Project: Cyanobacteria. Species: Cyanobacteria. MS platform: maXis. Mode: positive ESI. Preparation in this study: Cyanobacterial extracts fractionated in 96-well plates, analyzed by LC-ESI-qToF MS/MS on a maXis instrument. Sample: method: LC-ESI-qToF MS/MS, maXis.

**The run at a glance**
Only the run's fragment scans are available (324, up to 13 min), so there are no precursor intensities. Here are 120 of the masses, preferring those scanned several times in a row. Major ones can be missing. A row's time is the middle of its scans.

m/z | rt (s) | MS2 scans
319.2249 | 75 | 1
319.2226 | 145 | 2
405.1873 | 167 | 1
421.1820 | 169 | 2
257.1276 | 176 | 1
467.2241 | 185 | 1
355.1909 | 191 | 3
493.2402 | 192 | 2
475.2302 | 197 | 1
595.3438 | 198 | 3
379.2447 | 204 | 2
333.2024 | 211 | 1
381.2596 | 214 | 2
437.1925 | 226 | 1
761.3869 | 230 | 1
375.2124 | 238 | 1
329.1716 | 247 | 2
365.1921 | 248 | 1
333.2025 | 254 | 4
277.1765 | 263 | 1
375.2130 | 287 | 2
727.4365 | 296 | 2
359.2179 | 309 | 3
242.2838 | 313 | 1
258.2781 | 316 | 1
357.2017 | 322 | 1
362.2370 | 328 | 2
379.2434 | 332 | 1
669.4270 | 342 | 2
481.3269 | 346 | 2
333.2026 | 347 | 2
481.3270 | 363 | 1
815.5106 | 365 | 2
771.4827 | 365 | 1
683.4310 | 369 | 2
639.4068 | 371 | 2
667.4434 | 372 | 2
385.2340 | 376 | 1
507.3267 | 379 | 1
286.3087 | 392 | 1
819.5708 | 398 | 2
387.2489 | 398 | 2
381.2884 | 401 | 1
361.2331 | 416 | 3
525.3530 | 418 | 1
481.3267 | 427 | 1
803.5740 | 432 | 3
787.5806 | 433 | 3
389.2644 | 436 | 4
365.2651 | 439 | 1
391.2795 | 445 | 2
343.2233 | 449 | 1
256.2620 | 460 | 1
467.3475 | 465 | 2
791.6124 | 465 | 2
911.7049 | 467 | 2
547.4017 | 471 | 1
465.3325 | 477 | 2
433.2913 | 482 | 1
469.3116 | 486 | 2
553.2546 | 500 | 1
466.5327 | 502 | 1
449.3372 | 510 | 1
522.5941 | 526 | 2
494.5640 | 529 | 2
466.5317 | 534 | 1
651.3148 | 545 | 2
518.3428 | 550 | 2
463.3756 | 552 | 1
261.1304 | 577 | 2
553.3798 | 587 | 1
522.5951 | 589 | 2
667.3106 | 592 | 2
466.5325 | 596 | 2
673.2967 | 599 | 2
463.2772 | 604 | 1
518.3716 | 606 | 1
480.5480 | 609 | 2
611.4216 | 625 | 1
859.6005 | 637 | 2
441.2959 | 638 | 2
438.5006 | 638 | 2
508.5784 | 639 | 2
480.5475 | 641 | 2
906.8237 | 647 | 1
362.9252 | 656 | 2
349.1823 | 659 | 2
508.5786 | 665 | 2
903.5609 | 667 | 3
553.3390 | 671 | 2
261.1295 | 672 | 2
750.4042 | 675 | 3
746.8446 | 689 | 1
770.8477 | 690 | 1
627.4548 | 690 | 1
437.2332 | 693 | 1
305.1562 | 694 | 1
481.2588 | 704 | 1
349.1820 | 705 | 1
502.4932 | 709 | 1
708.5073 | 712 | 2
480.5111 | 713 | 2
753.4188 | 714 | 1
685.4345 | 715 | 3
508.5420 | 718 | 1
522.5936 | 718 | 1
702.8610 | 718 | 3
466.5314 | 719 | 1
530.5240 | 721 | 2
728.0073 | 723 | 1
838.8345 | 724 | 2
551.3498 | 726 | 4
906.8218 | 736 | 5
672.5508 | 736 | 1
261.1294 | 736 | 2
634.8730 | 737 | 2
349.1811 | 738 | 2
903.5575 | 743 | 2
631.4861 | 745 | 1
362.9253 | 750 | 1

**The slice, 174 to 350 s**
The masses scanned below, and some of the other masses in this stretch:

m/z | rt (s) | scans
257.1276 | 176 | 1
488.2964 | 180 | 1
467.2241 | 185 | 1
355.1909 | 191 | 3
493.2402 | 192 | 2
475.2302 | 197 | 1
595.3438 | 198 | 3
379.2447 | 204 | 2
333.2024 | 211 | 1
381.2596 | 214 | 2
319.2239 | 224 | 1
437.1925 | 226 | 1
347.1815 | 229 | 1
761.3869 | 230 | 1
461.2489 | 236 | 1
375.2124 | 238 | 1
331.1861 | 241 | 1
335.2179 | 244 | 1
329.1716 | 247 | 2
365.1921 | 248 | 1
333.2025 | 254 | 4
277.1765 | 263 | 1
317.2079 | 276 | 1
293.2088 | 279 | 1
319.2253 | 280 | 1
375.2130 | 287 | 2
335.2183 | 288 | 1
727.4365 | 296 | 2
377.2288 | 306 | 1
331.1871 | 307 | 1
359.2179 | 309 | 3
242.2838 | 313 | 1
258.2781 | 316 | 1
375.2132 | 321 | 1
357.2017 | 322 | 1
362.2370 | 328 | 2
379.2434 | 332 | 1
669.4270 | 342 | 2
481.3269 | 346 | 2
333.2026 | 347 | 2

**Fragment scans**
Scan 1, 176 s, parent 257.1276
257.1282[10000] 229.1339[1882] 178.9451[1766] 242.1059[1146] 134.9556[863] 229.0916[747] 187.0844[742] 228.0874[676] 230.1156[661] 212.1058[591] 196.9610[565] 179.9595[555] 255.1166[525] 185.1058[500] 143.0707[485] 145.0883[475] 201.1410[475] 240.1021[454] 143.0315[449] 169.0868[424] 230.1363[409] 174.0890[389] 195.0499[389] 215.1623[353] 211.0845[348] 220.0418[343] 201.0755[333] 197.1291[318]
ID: Ion formula probably C15H17N2O2+. This scan alone may not settle the call.

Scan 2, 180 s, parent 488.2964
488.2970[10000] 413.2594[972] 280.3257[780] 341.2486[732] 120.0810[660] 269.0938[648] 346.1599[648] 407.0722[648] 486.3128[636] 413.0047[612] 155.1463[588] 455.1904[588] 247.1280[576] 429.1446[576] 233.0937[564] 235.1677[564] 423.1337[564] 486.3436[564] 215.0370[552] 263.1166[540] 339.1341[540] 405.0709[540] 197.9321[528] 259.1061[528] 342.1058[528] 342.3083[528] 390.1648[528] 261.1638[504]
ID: Ion formula probably C26H43NNaO6+. This scan alone may not settle the call.

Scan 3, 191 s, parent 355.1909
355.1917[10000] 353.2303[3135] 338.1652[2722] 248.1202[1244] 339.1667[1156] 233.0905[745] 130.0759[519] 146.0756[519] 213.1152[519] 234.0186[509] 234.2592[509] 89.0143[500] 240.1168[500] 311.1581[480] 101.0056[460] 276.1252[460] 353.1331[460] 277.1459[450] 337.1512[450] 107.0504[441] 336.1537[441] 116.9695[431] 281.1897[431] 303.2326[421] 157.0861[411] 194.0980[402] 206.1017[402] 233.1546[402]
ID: Ion formula probably C20H28NaO4+. This scan alone may not settle the call.

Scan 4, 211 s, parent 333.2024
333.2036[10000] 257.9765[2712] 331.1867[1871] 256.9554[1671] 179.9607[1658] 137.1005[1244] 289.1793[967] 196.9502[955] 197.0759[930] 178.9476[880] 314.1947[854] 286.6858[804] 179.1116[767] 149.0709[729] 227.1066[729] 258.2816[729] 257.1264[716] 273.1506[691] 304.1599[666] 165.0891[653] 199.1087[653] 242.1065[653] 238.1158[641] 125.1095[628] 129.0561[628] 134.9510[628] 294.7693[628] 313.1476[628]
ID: Ion formula probably C18H30NaO4+. Another ion of the same compound would help confirm this.

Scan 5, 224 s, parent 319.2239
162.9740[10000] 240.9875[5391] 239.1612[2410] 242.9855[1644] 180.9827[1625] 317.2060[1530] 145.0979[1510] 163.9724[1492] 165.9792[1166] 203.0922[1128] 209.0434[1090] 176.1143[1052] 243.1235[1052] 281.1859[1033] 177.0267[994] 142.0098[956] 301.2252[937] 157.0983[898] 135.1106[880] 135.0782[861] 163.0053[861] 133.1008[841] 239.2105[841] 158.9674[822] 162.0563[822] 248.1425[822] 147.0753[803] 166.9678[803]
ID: Ion formula probably C20H31O3+. This scan alone may not settle the call. Much of the strong signal is not assigned to this ion.

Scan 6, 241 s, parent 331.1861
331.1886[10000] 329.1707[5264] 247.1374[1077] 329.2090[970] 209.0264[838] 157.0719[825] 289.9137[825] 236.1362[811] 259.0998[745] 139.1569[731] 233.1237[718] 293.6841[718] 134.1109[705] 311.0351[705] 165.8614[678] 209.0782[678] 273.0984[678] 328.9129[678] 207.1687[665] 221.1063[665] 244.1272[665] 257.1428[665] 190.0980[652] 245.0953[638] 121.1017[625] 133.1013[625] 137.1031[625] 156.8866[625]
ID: Ion formula probably C18H28NaO4+. Another ion of the same compound would help confirm this.

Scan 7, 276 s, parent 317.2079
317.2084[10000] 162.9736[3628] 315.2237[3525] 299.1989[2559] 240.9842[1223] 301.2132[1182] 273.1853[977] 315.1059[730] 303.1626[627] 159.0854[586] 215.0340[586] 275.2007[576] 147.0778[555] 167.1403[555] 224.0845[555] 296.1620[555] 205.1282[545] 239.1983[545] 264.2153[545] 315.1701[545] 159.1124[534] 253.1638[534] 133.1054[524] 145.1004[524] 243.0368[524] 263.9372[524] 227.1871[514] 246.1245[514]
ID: Ion formula probably C18H30NaO3+. Another ion of the same compound would help confirm this.

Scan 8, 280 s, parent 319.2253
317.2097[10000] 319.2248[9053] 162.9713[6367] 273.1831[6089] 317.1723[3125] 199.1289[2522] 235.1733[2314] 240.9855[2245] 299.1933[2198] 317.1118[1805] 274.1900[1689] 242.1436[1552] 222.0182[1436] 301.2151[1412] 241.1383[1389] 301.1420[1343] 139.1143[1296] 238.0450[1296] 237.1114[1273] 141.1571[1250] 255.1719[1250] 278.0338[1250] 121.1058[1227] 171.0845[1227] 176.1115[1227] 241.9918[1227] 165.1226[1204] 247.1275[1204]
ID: Ion formula probably C20H31O3+. This scan alone may not settle the call. Much of the strong signal is not assigned to this ion.

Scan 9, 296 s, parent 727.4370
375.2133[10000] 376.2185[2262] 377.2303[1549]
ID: Ion formula probably C40H64NaO10+.

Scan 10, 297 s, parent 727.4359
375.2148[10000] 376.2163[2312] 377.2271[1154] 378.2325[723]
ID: Ion formula probably C40H64NaO10+.

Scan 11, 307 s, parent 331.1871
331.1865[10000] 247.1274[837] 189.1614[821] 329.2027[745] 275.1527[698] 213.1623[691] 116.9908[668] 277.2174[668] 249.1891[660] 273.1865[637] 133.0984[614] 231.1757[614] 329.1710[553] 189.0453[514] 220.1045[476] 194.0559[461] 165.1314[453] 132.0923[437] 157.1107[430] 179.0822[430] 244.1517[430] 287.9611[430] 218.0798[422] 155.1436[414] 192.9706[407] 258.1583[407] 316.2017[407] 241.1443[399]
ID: Ion formula probably C18H28NaO4+. This scan alone may not settle the call.

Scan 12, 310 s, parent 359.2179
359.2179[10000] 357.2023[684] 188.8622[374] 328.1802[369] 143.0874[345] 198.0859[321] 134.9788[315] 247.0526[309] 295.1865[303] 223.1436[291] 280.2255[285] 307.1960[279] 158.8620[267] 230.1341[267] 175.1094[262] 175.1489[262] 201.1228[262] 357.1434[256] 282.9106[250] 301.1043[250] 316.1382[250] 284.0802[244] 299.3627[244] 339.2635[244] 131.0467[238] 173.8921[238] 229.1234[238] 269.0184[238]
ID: Ion formula probably C20H32NaO4+. Another ion of the same compound would help confirm this.

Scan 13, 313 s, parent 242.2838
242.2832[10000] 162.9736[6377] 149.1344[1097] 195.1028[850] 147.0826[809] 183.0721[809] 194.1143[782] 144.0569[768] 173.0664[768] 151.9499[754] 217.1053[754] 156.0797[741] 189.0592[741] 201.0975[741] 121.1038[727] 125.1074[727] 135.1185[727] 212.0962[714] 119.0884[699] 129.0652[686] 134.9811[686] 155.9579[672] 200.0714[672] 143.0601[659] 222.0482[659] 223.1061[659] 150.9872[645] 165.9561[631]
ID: Ion formula probably C16H36N+.

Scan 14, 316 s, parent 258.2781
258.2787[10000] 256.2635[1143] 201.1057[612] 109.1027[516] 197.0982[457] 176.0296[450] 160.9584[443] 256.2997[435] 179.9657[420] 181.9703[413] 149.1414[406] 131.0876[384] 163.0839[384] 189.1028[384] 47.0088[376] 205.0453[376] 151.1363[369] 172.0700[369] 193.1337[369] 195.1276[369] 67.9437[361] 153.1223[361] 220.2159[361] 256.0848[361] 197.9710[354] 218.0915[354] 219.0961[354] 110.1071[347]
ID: Ion formula probably C16H36NO+. This scan alone may not settle the call.

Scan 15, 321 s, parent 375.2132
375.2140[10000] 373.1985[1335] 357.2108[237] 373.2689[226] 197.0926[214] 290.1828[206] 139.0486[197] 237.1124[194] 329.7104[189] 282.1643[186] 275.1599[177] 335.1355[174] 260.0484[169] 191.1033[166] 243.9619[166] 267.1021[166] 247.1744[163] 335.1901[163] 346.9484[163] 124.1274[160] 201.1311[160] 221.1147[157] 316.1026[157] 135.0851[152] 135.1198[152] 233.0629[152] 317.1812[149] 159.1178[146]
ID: Ion formula probably C20H32NaO5+. This scan alone may not settle the call.

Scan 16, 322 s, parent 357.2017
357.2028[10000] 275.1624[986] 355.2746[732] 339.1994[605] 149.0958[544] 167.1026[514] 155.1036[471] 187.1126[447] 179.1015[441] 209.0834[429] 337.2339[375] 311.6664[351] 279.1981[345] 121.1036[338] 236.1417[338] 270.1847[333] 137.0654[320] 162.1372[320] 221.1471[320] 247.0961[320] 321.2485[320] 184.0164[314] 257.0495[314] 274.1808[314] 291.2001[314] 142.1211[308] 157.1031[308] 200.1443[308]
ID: Ion formula probably C20H30NaO4+. This scan alone may not settle the call.

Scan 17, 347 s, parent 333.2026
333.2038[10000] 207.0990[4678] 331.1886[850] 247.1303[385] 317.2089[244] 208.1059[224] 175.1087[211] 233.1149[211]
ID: Ion formula probably C18H30NaO4+. This scan alone may not settle the call.
Peaks: 175.1087 C10H16NaO+ | 233.1149 C12H18NaO3+ | 333.2038 C18H30NaO4+ precursor

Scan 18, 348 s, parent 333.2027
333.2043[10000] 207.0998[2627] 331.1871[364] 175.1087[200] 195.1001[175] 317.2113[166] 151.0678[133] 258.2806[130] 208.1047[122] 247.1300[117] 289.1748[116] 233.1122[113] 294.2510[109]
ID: C18H30NaO4+; most likely C18H30O4 as [M+Na]+. No structure assigned. This scan alone may not settle the call.
Peaks: 175.1087 C10H16NaO+ | 233.1122 C12H18NaO3+ | 289.1748 C16H26NaO3+ loss of C2H4O | 333.2043 C18H30NaO4+ precursor

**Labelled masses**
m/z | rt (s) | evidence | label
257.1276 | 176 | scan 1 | tentatively C15H17N2O2+
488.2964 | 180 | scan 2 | tentatively C26H43NNaO6+
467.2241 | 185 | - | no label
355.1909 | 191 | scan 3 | tentatively C20H28NaO4+
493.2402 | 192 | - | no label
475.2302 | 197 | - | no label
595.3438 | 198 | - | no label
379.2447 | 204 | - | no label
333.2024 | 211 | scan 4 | tentatively C18H30NaO4+
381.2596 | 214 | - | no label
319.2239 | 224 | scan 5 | tentatively C20H31O3+ (the spectrum may be mixed)
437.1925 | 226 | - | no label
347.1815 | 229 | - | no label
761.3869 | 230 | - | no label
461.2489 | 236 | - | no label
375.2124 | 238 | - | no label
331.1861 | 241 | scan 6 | tentatively C18H28NaO4+
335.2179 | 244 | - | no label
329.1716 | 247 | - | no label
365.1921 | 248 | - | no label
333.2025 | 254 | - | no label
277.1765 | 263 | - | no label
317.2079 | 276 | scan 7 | tentatively C18H30NaO3+
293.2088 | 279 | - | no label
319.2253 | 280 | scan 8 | tentatively C20H31O3+ (the spectrum may be mixed)
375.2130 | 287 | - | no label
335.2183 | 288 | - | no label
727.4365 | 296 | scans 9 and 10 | tentatively C40H64NaO10+
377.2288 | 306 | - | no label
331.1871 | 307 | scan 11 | tentatively C18H28NaO4+
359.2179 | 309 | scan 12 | tentatively C20H32NaO4+
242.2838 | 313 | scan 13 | tentatively C16H36N+
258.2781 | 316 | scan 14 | tentatively C16H36NO+
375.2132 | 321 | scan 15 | tentatively C20H32NaO5+
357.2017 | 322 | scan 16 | tentatively C20H30NaO4+
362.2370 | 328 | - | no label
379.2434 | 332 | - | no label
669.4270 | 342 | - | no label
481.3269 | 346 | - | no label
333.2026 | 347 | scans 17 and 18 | probably C18H30O4 [M+Na]+